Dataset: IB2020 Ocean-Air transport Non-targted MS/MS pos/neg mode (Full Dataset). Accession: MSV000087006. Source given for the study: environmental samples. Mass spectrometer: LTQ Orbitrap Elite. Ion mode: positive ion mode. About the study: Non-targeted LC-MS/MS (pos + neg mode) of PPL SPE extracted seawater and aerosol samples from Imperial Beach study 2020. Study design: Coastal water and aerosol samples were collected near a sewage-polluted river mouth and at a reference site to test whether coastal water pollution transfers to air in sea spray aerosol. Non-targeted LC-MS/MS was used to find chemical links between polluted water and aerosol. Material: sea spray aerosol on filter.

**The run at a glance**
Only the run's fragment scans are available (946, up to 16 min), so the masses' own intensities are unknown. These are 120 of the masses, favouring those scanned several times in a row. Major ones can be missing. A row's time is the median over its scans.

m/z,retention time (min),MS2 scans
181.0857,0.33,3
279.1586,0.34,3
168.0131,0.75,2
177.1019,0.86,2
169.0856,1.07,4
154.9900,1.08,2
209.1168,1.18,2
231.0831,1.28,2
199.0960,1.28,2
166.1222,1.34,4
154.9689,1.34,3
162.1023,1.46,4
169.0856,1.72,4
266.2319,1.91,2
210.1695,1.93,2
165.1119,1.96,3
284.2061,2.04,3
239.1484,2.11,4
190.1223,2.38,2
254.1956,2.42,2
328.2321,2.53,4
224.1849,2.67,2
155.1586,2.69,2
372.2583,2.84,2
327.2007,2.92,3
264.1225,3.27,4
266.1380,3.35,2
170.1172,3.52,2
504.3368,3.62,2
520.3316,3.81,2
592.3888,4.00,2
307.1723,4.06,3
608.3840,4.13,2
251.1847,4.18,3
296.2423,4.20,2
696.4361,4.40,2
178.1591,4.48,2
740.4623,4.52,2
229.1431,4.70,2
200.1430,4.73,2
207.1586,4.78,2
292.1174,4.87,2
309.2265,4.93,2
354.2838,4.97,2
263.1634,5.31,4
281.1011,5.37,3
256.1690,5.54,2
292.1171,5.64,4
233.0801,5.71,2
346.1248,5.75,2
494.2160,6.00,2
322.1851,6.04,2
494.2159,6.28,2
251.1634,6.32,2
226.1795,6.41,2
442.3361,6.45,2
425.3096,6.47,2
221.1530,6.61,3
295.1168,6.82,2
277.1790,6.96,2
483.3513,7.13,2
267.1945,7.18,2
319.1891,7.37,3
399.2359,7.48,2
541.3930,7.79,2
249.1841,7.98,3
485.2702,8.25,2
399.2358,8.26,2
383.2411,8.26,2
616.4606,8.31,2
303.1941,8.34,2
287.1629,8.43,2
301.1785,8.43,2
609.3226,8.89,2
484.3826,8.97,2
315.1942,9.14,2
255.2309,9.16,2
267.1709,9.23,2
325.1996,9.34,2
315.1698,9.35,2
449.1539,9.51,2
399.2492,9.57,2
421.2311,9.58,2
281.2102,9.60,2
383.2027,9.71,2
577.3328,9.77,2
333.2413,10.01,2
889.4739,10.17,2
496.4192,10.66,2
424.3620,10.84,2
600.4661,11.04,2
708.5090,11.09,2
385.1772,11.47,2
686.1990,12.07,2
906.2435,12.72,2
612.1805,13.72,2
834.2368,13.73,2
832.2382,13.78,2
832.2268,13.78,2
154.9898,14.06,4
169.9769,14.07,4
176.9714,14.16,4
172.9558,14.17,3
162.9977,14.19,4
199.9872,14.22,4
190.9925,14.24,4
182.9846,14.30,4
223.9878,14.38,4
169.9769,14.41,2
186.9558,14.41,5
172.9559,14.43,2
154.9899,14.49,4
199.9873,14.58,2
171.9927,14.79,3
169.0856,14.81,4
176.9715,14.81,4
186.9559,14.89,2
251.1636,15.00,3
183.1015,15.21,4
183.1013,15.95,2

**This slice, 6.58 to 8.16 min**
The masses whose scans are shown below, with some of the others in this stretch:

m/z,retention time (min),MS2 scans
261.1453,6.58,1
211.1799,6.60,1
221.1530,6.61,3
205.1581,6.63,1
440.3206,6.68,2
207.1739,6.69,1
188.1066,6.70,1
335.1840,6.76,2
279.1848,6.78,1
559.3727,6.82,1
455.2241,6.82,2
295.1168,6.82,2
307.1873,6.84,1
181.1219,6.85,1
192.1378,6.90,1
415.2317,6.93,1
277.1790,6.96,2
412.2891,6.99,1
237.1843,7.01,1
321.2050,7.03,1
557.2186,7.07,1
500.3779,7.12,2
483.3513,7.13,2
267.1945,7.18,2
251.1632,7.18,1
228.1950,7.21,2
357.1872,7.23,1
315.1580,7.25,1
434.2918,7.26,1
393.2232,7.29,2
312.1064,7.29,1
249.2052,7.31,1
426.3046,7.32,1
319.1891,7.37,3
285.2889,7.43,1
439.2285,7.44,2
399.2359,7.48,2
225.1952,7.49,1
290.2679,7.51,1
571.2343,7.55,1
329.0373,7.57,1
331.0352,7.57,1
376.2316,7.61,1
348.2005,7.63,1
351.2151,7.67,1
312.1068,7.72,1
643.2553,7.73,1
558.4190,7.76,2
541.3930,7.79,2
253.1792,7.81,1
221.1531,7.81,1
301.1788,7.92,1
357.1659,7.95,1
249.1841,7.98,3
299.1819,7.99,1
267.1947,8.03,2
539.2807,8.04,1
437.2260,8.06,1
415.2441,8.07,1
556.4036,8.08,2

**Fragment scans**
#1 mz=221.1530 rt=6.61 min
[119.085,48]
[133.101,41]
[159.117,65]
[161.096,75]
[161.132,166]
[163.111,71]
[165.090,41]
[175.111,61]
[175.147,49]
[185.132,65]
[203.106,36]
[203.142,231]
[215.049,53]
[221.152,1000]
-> Ion formula C14H21O2+; adduct and structure open.
Fragment ions: 119.085 = C9H11+ (loss of C5H10O2); 133.101 = C10H13+ (loss of C4H8O2); 159.117 = C12H15+ (loss of C2H6O2); 161.096 = C11H13O+ (loss of C3H8O); 161.132 = C12H17+ (loss of C2H4O2); 163.111 = C11H15O+ (loss of C3H6O); 165.090 = C10H13O2+ (loss of C4H8); 175.111 = C12H15O+ (loss of C2H6O); 175.147 = C13H19+ (loss of CH2O2); 185.132 = C14H17+ (loss of 2 H2O); 203.142 = C14H19O+ (loss of H2O); 221.152 = C14H21O2+ precursor

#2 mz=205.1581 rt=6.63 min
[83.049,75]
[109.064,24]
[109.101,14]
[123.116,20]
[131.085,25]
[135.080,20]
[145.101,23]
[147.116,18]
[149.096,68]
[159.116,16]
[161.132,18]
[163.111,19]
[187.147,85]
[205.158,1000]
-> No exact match. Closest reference: alpha-Cyperone, C=C(C)C1C=C2C(C)C(=O)CCC2(C)CC1 ([M+H]+ 219.1743), shifted by -14.0157 (-CH2). (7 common, 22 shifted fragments) So [M+H]+ of C14H20O. Most simply one CH2 fewer (demethylated form or lower homolog), position undetermined. The link is tentative.
Fragment ions: 83.049 = C5H7O+ (loss of C9H14); 109.064 = C7H9O+ (loss of C7H12); 109.101 = C8H13+ (loss of C6H8O); 123.116 = C9H15+ (loss of C5H6O); 131.085 = C10H11+ (loss of C4H10O); 135.080 = C9H11O+ (loss of C5H10); 145.101 = C11H13+ (loss of C3H8O); 147.116 = C11H15+ (loss of C3H6O); 149.096 = C10H13O+ (loss of C4H8); 159.116 = C12H15+ (loss of C2H6O); 161.132 = C12H17+ (loss of C2H4O); 163.111 = C11H15O+ (loss of C3H6); 187.147 = C14H19+ (loss of H2O); 205.158 = C14H21O+ precursor

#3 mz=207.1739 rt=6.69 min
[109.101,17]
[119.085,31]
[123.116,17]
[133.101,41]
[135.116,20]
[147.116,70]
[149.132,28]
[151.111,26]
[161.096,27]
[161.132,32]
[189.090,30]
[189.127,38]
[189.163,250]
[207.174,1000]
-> Ion formula C14H23O+; adduct and structure open.
Fragment ions: 109.101 = C8H13+ (loss of C6H10O); 119.085 = C9H11+ (loss of C5H12O); 123.116 = C9H15+ (loss of C5H8O); 133.101 = C10H13+ (loss of C4H10O); 135.116 = C10H15+ (loss of C4H8O); 147.116 = C11H15+ (loss of C3H8O); 149.132 = C11H17+ (loss of C3H6O); 151.111 = C10H15O+ (loss of C4H8); 161.132 = C12H17+ (loss of C2H6O); 189.163 = C14H21+ (loss of H2O); 207.174 = C14H23O+ precursor

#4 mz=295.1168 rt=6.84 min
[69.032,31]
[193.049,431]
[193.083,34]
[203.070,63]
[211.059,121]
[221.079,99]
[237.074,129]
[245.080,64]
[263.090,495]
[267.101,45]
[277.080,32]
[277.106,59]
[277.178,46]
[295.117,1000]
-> C15H19O6+; most likely C15H18O6 as [M+H]+. No structure assigned.
Fragment ions: 193.049 = C10H9O4+ (loss of C5H10O2); 203.070 = C12H11O3+ (loss of C3H8O3); 211.059 = C10H11O5+ (loss of C5H8O); 221.079 = C12H13O4+ (loss of C3H6O2); 237.074 = C12H13O5+ (loss of C3H6O); 245.080 = C14H13O4+; 263.090 = C14H15O5+ (loss of CH4O); 277.106 = C15H17O5+ (loss of H2O); 295.117 = C15H19O6+ precursor
Structure candidates for C15H18O6 [M+H]+, most likely first: Erinaceolactone G, COC(=O)CC(C)Cc1c(OC)cc2c(c1O)COC2=O 0.18; COc1cc(O)c2c(c1)C1OC(C)(OC)CC1(O)CC2=O 0.03; not listed 0.79

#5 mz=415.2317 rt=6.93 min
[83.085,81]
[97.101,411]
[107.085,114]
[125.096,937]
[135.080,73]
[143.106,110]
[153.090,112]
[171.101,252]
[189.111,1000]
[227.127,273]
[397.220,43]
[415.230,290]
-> Ion formula C21H35O8+; adduct and structure open.
Fragment ions: 83.085 = C6H11+; 97.101 = C7H13+; 107.085 = C8H11+; 125.096 = C8H13O+; 135.080 = C9H11O+; 143.106 = C8H15O2+; 153.090 = C9H13O2+; 171.101 = C9H15O3+; 189.111 = C9H17O4+; 227.127 = C12H19O4+ (loss of C9H16O4); 397.220 = C21H33O7+ (loss of H2O); 415.230 = C21H35O8+ precursor

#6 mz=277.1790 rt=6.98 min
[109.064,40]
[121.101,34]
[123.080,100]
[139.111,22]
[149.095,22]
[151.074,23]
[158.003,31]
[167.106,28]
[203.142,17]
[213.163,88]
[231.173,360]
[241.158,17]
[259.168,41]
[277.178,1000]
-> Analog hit: Steviol | C=C1CC23CCC4C(C)(C(=O)O)CCCC4(C)C2CCC1(O)C3 | [M+H]+ | delta -42.0470 | -C3H6. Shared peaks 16, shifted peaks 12. That gives C17H24O3 ([M+H]+). Treat the relationship as a lead only.
Fragment ions: 121.101 = C9H13+ (loss of C8H12O3); 123.080 = C8H11O+ (loss of C9H14O2); 139.111 = C9H15O+ (loss of C8H10O2); 149.095 = C10H13O+ (loss of C7H12O2); 151.074 = C9H11O2+ (loss of C8H14O); 203.142 = C14H19O+ (loss of C3H6O2); 213.163 = C16H21+ (loss of CH2O2 + H2O); 231.173 = C16H23O+ (loss of CH2O2); 241.158 = C17H21O+ (loss of 2 H2O); 259.168 = C17H23O2+ (loss of H2O); 277.178 = C17H25O3+ precursor

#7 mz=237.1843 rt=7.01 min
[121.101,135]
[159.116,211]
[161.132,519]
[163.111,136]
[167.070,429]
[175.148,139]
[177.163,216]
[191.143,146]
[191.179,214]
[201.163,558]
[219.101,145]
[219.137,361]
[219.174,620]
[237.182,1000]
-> Ion formula C15H25O2+; adduct and structure open.
Fragment ions: 121.101 = C9H13+ (loss of C6H12O2); 159.116 = C12H15+; 161.132 = C12H17+ (loss of C3H8O2); 163.111 = C11H15O+ (loss of C4H10O); 175.148 = C13H19+ (loss of C2H6O2); 177.163 = C13H21+ (loss of C2H4O2); 191.143 = C13H19O+ (loss of C2H6O); 191.179 = C14H23+ (loss of CH2O2); 201.163 = C15H21+ (loss of 2 H2O); 219.174 = C15H23O+ (loss of H2O); 237.182 = C15H25O2+ precursor

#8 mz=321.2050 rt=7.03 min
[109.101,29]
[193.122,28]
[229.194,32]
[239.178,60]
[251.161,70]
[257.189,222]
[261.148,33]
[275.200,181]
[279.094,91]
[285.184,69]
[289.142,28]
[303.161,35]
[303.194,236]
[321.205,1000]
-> Ion formula C19H29O4+; adduct and structure open.
Fragment ions: 109.101 = C8H13+; 193.122 = C12H17O2+ (loss of C7H12O2); 229.194 = C17H25+ (loss of C2H4O4); 239.178 = C18H23+; 257.189 = C18H25O+ (loss of CH2O2 + H2O); 261.148 = C16H21O3+ (loss of C3H8O); 275.200 = C18H27O2+ (loss of CH2O2); 285.184 = C19H25O2+ (loss of 2 H2O); 303.194 = C19H27O3+ (loss of H2O); 321.205 = C19H29O4+ precursor
Structure candidates for C19H28O4 [M+H]+, most likely first: 3-HYDROXY-4-(SUCCIN-2-YL)-CARYOLANE delta-LACTONE, CC12CCC3C(CC3(C)C)C3(C1)OC(=O)CC(C(=O)O)C3CC2 0.15; not listed 0.85

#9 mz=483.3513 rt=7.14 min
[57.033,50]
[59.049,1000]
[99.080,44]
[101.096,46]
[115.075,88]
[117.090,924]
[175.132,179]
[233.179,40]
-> C24H50O9, seen as [M+H]+. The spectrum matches PPG (8), CC(O)COC(C)COC(C)COC(C)COC(C)COC(C)COC(C)COC(C)CO (MSI level 2). (Organic oxygen compounds / Organooxygen compounds).
Fragment ions: 57.033 = C3H5O+; 59.049 = C3H7O+; 99.080 = C6H11O+; 101.096 = C6H13O+; 115.075 = C6H11O2+; 117.090 = C6H13O2+; 175.132 = C9H19O3+

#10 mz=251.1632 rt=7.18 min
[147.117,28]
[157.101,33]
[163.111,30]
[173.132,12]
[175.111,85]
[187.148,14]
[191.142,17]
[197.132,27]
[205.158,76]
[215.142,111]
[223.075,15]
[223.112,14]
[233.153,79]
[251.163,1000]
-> C15H23O3+; most likely C15H22O3 as [M+H]+. No structure assigned.
Fragment ions: 147.117 = C11H15+ (loss of C4H8O3); 157.101 = C12H13+; 163.111 = C11H15O+ (loss of C4H8O2); 173.132 = C13H17+ (loss of C2H6O3); 175.111 = C12H15O+ (loss of C3H8O2); 187.148 = C14H19+ (loss of CH2O2 + H2O); 191.142 = C13H19O+ (loss of C2H4O2); 197.132 = C15H17+ (loss of 3 H2O); 205.158 = C14H21O+ (loss of CH2O2); 215.142 = C15H19O+ (loss of 2 H2O); 233.153 = C15H21O2+ (loss of H2O); 251.163 = C15H23O3+ precursor

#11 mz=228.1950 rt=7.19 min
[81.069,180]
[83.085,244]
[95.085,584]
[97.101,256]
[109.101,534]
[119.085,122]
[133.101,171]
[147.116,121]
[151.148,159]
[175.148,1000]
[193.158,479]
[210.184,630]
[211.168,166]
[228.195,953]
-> Ion formula C13H26NO2+; adduct and structure open. Class: Fatty Acyls.
Fragment ions: 81.069 = C6H9+ (loss of C7H17NO2); 83.085 = C6H11+ (loss of C7H15NO2); 95.085 = C7H11+ (loss of C6H15NO2); 97.101 = C7H13+ (loss of C6H13NO2); 109.101 = C8H13+ (loss of C5H13NO2); 119.085 = C9H11+; 133.101 = C10H13+; 147.116 = C11H15+; 151.148 = C11H19+ (loss of C2H7NO2); 175.148 = C13H19+ (loss of 2 H2O + NH3); 193.158 = C13H21O+ (loss of H2O + NH3); 210.184 = C13H24NO+ (loss of H2O); 211.168 = C13H23O2+ (loss of NH3); 228.195 = C13H26NO2+ precursor

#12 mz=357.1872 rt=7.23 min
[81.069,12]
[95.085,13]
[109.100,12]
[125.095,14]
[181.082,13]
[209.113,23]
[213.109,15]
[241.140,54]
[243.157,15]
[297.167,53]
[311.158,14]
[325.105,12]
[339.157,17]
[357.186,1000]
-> Tentative composition C16H30NaO7+.
Fragment ions: 81.069 = C6H9+; 95.085 = C7H11+; 109.100 = C8H13+; 125.095 = C8H13O+; 181.082 = C8H14NaO3+ (loss of C8H16O4); 213.109 = C9H18NaO4+ (loss of C7H12O3); 241.140 = C11H22NaO4+ (loss of C5H8O3); 297.167 = C14H26NaO5+ (loss of C2H4O2); 357.186 = C16H30NaO7+ precursor

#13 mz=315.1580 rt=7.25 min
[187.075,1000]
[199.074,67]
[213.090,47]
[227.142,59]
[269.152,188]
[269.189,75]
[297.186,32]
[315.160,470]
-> Ion formula C19H23O4+; adduct and structure open. Class: Prenol lipids.
Fragment ions: 187.075 = C12H11O2+ (loss of C7H12O2); 199.074 = C13H11O2+ (loss of C6H12O2); 213.090 = C14H13O2+ (loss of C5H10O2); 227.142 = C16H19O+ (loss of C3H4O3); 269.152 = C18H21O2+ (loss of CH2O2); 315.160 = C19H23O4+ precursor

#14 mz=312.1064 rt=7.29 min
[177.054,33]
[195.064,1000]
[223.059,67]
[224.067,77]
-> Ion formula C14H18NO7+; adduct and structure open.
Fragment ions: 195.064 = C10H11O4+ (loss of C4H7NO3); 223.059 = C11H11O5+ (loss of C3H7NO2)

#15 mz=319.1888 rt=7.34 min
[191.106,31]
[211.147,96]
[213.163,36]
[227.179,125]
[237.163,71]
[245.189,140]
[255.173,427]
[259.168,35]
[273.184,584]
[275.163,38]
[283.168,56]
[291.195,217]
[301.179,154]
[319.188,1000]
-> Ion formula C19H27O4+; adduct and structure open.
Fragment ions: 191.106 = C12H15O2+ (loss of C7H12O2); 211.147 = C16H19+ (loss of C3H8O4); 213.163 = C16H21+ (loss of C3H6O4); 227.179 = C17H23+ (loss of C2H4O4); 237.163 = C18H21+; 245.189 = C17H25O+ (loss of C2H2O3); 255.173 = C18H23O+ (loss of CH2O2 + H2O); 259.168 = C17H23O2+ (loss of C2H4O2); 273.184 = C18H25O2+ (loss of CH2O2); 275.163 = C17H23O3+ (loss of C2H4O); 283.168 = C19H23O2+ (loss of 2 H2O); 291.195 = C18H27O3+ (loss of CO); 301.179 = C19H25O3+ (loss of H2O); 319.188 = C19H27O4+ precursor

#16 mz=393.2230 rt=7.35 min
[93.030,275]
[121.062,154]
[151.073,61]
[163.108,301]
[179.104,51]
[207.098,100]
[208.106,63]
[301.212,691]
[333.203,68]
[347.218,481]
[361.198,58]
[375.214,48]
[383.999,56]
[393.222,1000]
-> Tentative composition C20H34NaO6+.
Fragment ions: 93.030 = C4H6NaO+; 121.062 = C6H10NaO+; 151.073 = C7H12NaO2+; 163.108 = C9H16NaO+; 179.104 = C9H16NaO2+; 207.098 = C10H16NaO3+ (loss of C10H18O3); 301.212 = C18H30NaO2+ (loss of C2H4O4); 333.203 = C18H30NaO4+ (loss of C2H4O2); 347.218 = C19H32NaO4+ (loss of CH2O2); 361.198 = C19H30NaO5+ (loss of CH4O); 375.214 = C20H32NaO5+ (loss of H2O); 393.222 = C20H34NaO6+ precursor

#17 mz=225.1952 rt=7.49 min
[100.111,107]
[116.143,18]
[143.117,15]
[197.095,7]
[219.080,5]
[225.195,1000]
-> Best structure, with high confidence: Dicyclohexylurea, O=C(NC1CCCCC1)NC1CCCCC1 (C13H24N2O, [M+H]+).
Fragment ions: 100.111 = C6H14N+ (*NC1CCCCC1); 116.143 = C7H18N+ (loss of C6H7NO); 143.117 = C7H15N2O+ (*NC(=O)NC1CCCCC1); 225.195 = C13H25N2O+ precursor
Structure candidates for C13H24N2O [M+H]+, most likely first: Dicyclohexylurea, O=C(NC1CCCCC1)NC1CCCCC1 0.97; not listed 0.03

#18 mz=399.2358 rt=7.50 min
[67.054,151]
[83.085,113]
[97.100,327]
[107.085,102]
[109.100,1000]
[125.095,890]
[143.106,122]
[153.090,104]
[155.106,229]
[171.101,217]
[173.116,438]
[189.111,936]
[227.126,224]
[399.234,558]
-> C21H35O7+; most likely C21H34O7 as [M+H]+. No structure assigned.
Fragment ions: 67.054 = C5H7+; 83.085 = C6H11+; 97.100 = C7H13+; 107.085 = C8H11+; 109.100 = C8H13+; 125.095 = C8H13O+; 143.106 = C8H15O2+; 153.090 = C9H13O2+; 155.106 = C9H15O2+; 171.101 = C9H15O3+; 173.116 = C9H17O3+; 189.111 = C9H17O4+; 227.126 = C12H19O4+ (loss of C9H16O3); 399.234 = C21H35O7+ precursor

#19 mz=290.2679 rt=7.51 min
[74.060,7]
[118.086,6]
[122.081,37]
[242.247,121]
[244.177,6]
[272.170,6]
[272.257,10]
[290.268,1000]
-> C16H36NO3+; most likely C16H35NO3 as [M+H]+. No structure assigned. Class: Organonitrogen compounds.
Fragment ions: 74.060 = C3H8NO+; 118.086 = C5H12NO2+ (loss of C11H24O); 122.081 = C4H12NO3+ (loss of C12H24); 242.247 = C15H32NO+ (loss of CH4O2); 272.257 = C16H34NO2+ (loss of H2O); 290.268 = C16H36NO3+ precursor
Structure candidates for C16H35NO3 [M+H]+, most likely first: N,N-bis(2-hydroxyethyl)dodecan-1-amine oxide, CCCCCCCCCCCC[N+]([O-])(CCO)CCO 0.46; not listed 0.54

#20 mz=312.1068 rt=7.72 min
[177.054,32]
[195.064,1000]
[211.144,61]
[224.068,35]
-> Ion formula C14H18NO7+; adduct and structure open.
Fragment ions: 195.064 = C10H11O4+ (loss of C4H7NO3)

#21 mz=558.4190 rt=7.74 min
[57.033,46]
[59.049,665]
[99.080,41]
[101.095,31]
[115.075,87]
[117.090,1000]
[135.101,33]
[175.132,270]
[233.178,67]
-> Best structure, with high confidence: PPG (9), CC(O)COC(C)COC(C)COC(C)COC(C)COC(C)COC(C)COC(C)COC(C)CO (C27H56O10, [M+NH4]+). Class: Organooxygen compounds.
Fragment ions: 57.033 = C3H5O+; 59.049 = C3H7O+; 99.080 = C6H11O+; 115.075 = C6H11O2+; 117.090 = C6H13O2+; 175.132 = C9H19O3+
Structure candidates for C27H56O10 [M+NH4]+, most likely first: PPG (9), CC(O)COC(C)COC(C)COC(C)COC(C)COC(C)COC(C)COC(C)COC(C)CO 0.95; not listed 0.05

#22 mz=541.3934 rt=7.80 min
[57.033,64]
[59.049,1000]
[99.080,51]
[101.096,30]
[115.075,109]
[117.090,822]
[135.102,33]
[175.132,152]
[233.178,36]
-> Appears at about the same time as scan 21, and the two masses fit one molecule, C27H56O10, as [M+NH4]+ there and [M+H]+ here. PPG (9), C27H56O10, [M+H]+, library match (level 2). SMILES CC(O)COC(C)COC(C)COC(C)COC(C)COC(C)COC(C)COC(C)COC(C)CO. Belongs to Organic oxygen compounds / Organooxygen compounds.
Fragment ions: 57.033 = C3H5O+; 59.049 = C3H7O+; 99.080 = C6H11O+; 101.096 = C6H13O+; 115.075 = C6H11O2+; 117.090 = C6H13O2+; 175.132 = C9H19O3+

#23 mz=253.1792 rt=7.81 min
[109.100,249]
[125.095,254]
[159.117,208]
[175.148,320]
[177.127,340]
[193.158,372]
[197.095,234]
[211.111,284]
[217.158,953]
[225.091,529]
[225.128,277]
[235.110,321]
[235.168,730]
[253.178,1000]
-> Ion formula C15H25O3+; adduct and structure open.
Fragment ions: 109.100 = C8H13+ (loss of C7H12O3); 125.095 = C8H13O+ (loss of C7H12O2); 159.117 = C12H15+; 175.148 = C13H19+ (loss of C2H6O3); 177.127 = C12H17O+ (loss of C3H8O2); 193.158 = C13H21O+ (loss of C2H4O2); 217.158 = C15H21O+ (loss of 2 H2O); 235.168 = C15H23O2+ (loss of H2O); 253.178 = C15H25O3+ precursor

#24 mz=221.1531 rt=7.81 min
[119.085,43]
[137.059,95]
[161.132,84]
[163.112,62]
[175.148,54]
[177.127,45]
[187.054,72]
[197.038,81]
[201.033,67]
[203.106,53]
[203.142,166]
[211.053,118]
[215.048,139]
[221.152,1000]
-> Ion formula C14H21O2+; adduct and structure open.
Fragment ions: 119.085 = C9H11+ (loss of C5H10O2); 137.059 = C8H9O2+ (loss of C6H12); 161.132 = C12H17+ (loss of C2H4O2); 163.112 = C11H15O+ (loss of C3H6O); 175.148 = C13H19+ (loss of CH2O2); 177.127 = C12H17O+ (loss of C2H4O); 203.142 = C14H19O+ (loss of H2O); 221.152 = C14H21O2+ precursor

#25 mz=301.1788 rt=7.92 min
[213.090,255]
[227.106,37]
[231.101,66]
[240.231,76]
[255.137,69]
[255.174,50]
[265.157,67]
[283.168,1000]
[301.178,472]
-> Ion formula C19H25O3+; adduct and structure open.
Fragment ions: 213.090 = C14H13O2+ (loss of C5H12O); 231.101 = C14H15O3+ (loss of C5H10); 255.137 = C17H19O2+ (loss of C2H6O); 255.174 = C18H23O+ (loss of CH2O2); 265.157 = C19H21O+ (loss of 2 H2O); 283.168 = C19H23O2+ (loss of H2O); 301.178 = C19H25O3+ precursor

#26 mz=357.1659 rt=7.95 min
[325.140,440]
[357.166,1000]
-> C19H26NaO5+; most likely C19H26O5 as [M+Na]+. No structure assigned.
Fragment ions: 325.140 = C18H22NaO4+ (loss of CH4O); 357.166 = C19H26NaO5+ precursor

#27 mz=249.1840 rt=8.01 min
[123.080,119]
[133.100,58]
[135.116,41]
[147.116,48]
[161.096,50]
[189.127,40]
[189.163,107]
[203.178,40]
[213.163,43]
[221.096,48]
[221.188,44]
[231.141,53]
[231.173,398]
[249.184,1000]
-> C16H25O2+; most likely C16H24O2 as [M+H]+. No structure assigned.
Fragment ions: 123.080 = C8H11O+ (loss of C8H14O); 133.100 = C10H13+ (loss of C6H12O2); 135.116 = C10H15+ (loss of C6H10O2); 147.116 = C11H15+ (loss of C5H10O2); 161.096 = C11H13O+ (loss of C5H12O); 189.127 = C13H17O+ (loss of C3H8O); 189.163 = C14H21+ (loss of C2H4O2); 203.178 = C15H23+ (loss of CH2O2); 213.163 = C16H21+ (loss of 2 H2O); 221.188 = C15H25O+ (loss of CO); 231.173 = C16H23O+ (loss of H2O); 249.184 = C16H25O2+ precursor
Structure candidates for C16H24O2 [M+H]+, most likely first: CC1=C2CC3CC(CO)C(C)C2(CC1=O)C3(C)C 0.07; CCC12CCC3=C(C)C(=O)CCC3C1CCC2O 0.03; C=C1CC2(C)CC3C(C(C)(C)O)CC(C)(C2=O)C13 0.03; not listed 0.87

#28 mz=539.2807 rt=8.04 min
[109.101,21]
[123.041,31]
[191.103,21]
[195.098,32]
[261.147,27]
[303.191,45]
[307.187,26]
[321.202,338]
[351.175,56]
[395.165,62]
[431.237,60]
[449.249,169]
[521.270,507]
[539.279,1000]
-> C26H44NaO10+; most likely C26H44O10 as [M+Na]+. No structure assigned.
Fragment ions: 109.101 = C8H13+; 123.041 = C5H8NaO2+; 191.103 = C10H16NaO2+; 195.098 = C9H16NaO3+; 261.147 = C16H21O3+; 303.191 = C17H28NaO3+; 307.187 = C16H28NaO4+; 321.202 = C17H30NaO4+; 351.175 = C17H28NaO6+ (loss of C9H16O4); 395.165 = C18H28NaO8+ (loss of C8H16O2); 431.237 = C23H36NaO6+ (loss of C3H8O4); 449.249 = C23H38NaO7+ (loss of C3H6O3); 521.270 = C26H42NaO9+ (loss of H2O); 539.279 = C26H44NaO10+ precursor

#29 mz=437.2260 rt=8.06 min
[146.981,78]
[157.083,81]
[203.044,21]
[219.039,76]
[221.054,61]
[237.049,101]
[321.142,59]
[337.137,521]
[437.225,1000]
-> C18H39NaO8P+; most likely C18H39O8P as [M+Na]+. No structure assigned. Class: Organic phosphoric acids and derivatives.
Fragment ions: 146.981 = C2H5NaO4P+; 157.083 = C6H14NaO3+; 203.044 = C6H13NaO4P+; 219.039 = C6H13NaO5P+; 221.054 = C6H15NaO5P+; 237.049 = C6H15NaO6P+; 321.142 = C12H27NaO6P+ (loss of C6H12O2); 337.137 = C12H27NaO7P+ (loss of C6H12O); 437.225 = C18H39NaO8P+ precursor
Structure candidates for C18H39O8P [M+Na]+, most likely first: bis(2-butoxyethyl) 2-(4-hydroxybutoxy)ethyl phosphate, CCCCOCCOP(=O)(OCCOCCCC)OCCOCCCCO 0.36; bis(2-butoxyethyl) 2-(3-hydroxybutoxy)ethyl phosphate, CCCCOCCOP(=O)(OCCOCCCC)OCCOCCC(C)O 0.25; bis(2-butoxyethyl) 2-(2-hydroxybutoxy)ethyl phosphate, CCCCOCCOP(=O)(OCCOCCCC)OCCOCC(O)CC (in silico) 0.04; not listed 0.35

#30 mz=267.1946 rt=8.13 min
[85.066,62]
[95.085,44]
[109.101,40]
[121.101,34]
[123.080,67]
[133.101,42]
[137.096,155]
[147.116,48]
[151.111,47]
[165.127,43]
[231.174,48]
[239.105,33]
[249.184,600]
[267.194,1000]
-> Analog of FA 18:2;O; mass difference -30.0470, -C2H6. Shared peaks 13, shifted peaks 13. Ion C16H27O3+, neutral C16H26O3. The scaffold is a hypothesis.
Fragment ions: 95.085 = C7H11+ (loss of C9H16O3); 109.101 = C8H13+ (loss of C8H14O3); 121.101 = C9H13+ (loss of C7H14O3); 123.080 = C8H11O+ (loss of C8H16O2); 133.101 = C10H13+ (loss of C6H14O3); 137.096 = C9H13O+ (loss of C7H14O2); 147.116 = C11H15+ (loss of C5H12O3); 151.111 = C10H15O+ (loss of C6H12O2); 165.127 = C11H17O+ (loss of C5H10O2); 231.174 = C16H23O+ (loss of 2 H2O); 249.184 = C16H25O2+ (loss of H2O); 267.194 = C16H27O3+ precursor

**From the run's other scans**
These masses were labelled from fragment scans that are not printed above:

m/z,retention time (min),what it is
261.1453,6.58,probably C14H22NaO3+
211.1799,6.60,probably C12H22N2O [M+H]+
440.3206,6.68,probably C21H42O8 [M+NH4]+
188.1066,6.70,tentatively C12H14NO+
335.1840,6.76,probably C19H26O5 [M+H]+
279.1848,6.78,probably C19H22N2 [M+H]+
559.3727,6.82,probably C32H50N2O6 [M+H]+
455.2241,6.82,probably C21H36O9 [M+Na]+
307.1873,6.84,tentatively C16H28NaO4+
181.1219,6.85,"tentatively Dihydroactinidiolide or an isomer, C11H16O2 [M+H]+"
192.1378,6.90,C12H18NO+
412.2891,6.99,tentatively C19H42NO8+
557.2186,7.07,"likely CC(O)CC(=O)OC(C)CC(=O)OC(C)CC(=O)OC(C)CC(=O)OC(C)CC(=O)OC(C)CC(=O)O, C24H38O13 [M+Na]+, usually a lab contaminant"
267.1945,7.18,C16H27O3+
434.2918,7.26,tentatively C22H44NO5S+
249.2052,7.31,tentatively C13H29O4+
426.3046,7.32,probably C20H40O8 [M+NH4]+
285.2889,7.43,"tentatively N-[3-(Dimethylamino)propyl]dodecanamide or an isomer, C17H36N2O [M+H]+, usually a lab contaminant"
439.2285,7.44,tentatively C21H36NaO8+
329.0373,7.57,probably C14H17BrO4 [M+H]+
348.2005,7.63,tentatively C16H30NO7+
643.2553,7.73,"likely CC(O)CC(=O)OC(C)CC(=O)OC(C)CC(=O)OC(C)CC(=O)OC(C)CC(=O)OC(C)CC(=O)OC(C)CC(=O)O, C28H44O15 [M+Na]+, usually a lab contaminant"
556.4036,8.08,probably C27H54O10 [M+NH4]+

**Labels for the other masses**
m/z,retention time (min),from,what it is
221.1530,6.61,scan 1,C14H21O2+
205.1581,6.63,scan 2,probably C14H20O [M+H]+
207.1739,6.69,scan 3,C14H23O+
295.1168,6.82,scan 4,probably C15H18O6 [M+H]+
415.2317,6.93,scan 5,C21H35O8+
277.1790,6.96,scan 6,probably C17H24O3 [M+H]+
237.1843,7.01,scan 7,C15H25O2+
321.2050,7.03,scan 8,C19H29O4+
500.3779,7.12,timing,"probably [M+NH4]+ of the molecule that gives 483.3513 (putatively PPG (8)), usually a lab contaminant"
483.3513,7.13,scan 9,"putatively PPG (8), C24H50O9 [M+H]+, usually a lab contaminant"
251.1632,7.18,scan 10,probably C15H22O3 [M+H]+
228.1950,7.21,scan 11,C13H26NO2+
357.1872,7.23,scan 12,tentatively C16H30NaO7+
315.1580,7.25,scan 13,C19H23O4+
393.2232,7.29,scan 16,tentatively C20H34NaO6+
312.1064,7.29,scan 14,C14H18NO7+
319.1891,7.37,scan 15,C19H27O4+
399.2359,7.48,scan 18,probably C21H34O7 [M+H]+
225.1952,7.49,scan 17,"Dicyclohexylurea, C13H24N2O [M+H]+, usually a lab contaminant"
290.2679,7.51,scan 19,probably C16H35NO3 [M+H]+
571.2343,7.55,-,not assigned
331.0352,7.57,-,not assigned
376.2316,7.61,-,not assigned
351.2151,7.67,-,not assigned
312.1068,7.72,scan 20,C14H18NO7+
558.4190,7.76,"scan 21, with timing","probably [M+NH4]+ of the molecule that gives 541.3930 (putatively PPG (9)), usually a lab contaminant"
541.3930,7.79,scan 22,"putatively PPG (9), C27H56O10 [M+H]+, usually a lab contaminant"
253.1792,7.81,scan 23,C15H25O3+
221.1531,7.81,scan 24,C14H21O2+
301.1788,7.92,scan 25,C19H25O3+
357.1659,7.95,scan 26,probably C19H26O5 [M+Na]+
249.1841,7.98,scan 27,probably C16H24O2 [M+H]+
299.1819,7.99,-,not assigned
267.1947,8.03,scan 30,C16H27O3+
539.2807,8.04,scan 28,probably C26H44O10 [M+Na]+
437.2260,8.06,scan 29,probably C18H39O8P [M+Na]+
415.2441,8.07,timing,probably [M+H]+ of the molecule that gives 437.2260 (C18H39O8P)

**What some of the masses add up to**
- At 7.13 min, 2 masses probably come from one molecule, putatively PPG (8) (C24H50O9), usually a lab contaminant: 483.3513 [M+H]+ and 500.3779 [M+NH4]+.
- At 7.79 min, 2 masses probably come from one molecule, putatively PPG (9) (C27H56O10), usually a lab contaminant: 541.3930 [M+H]+ and 558.4190 [M+NH4]+.
- At 8.06 min, 2 masses probably come from one molecule, C18H39O8P: 437.2260 [M+Na]+ and 415.2441 [M+H]+.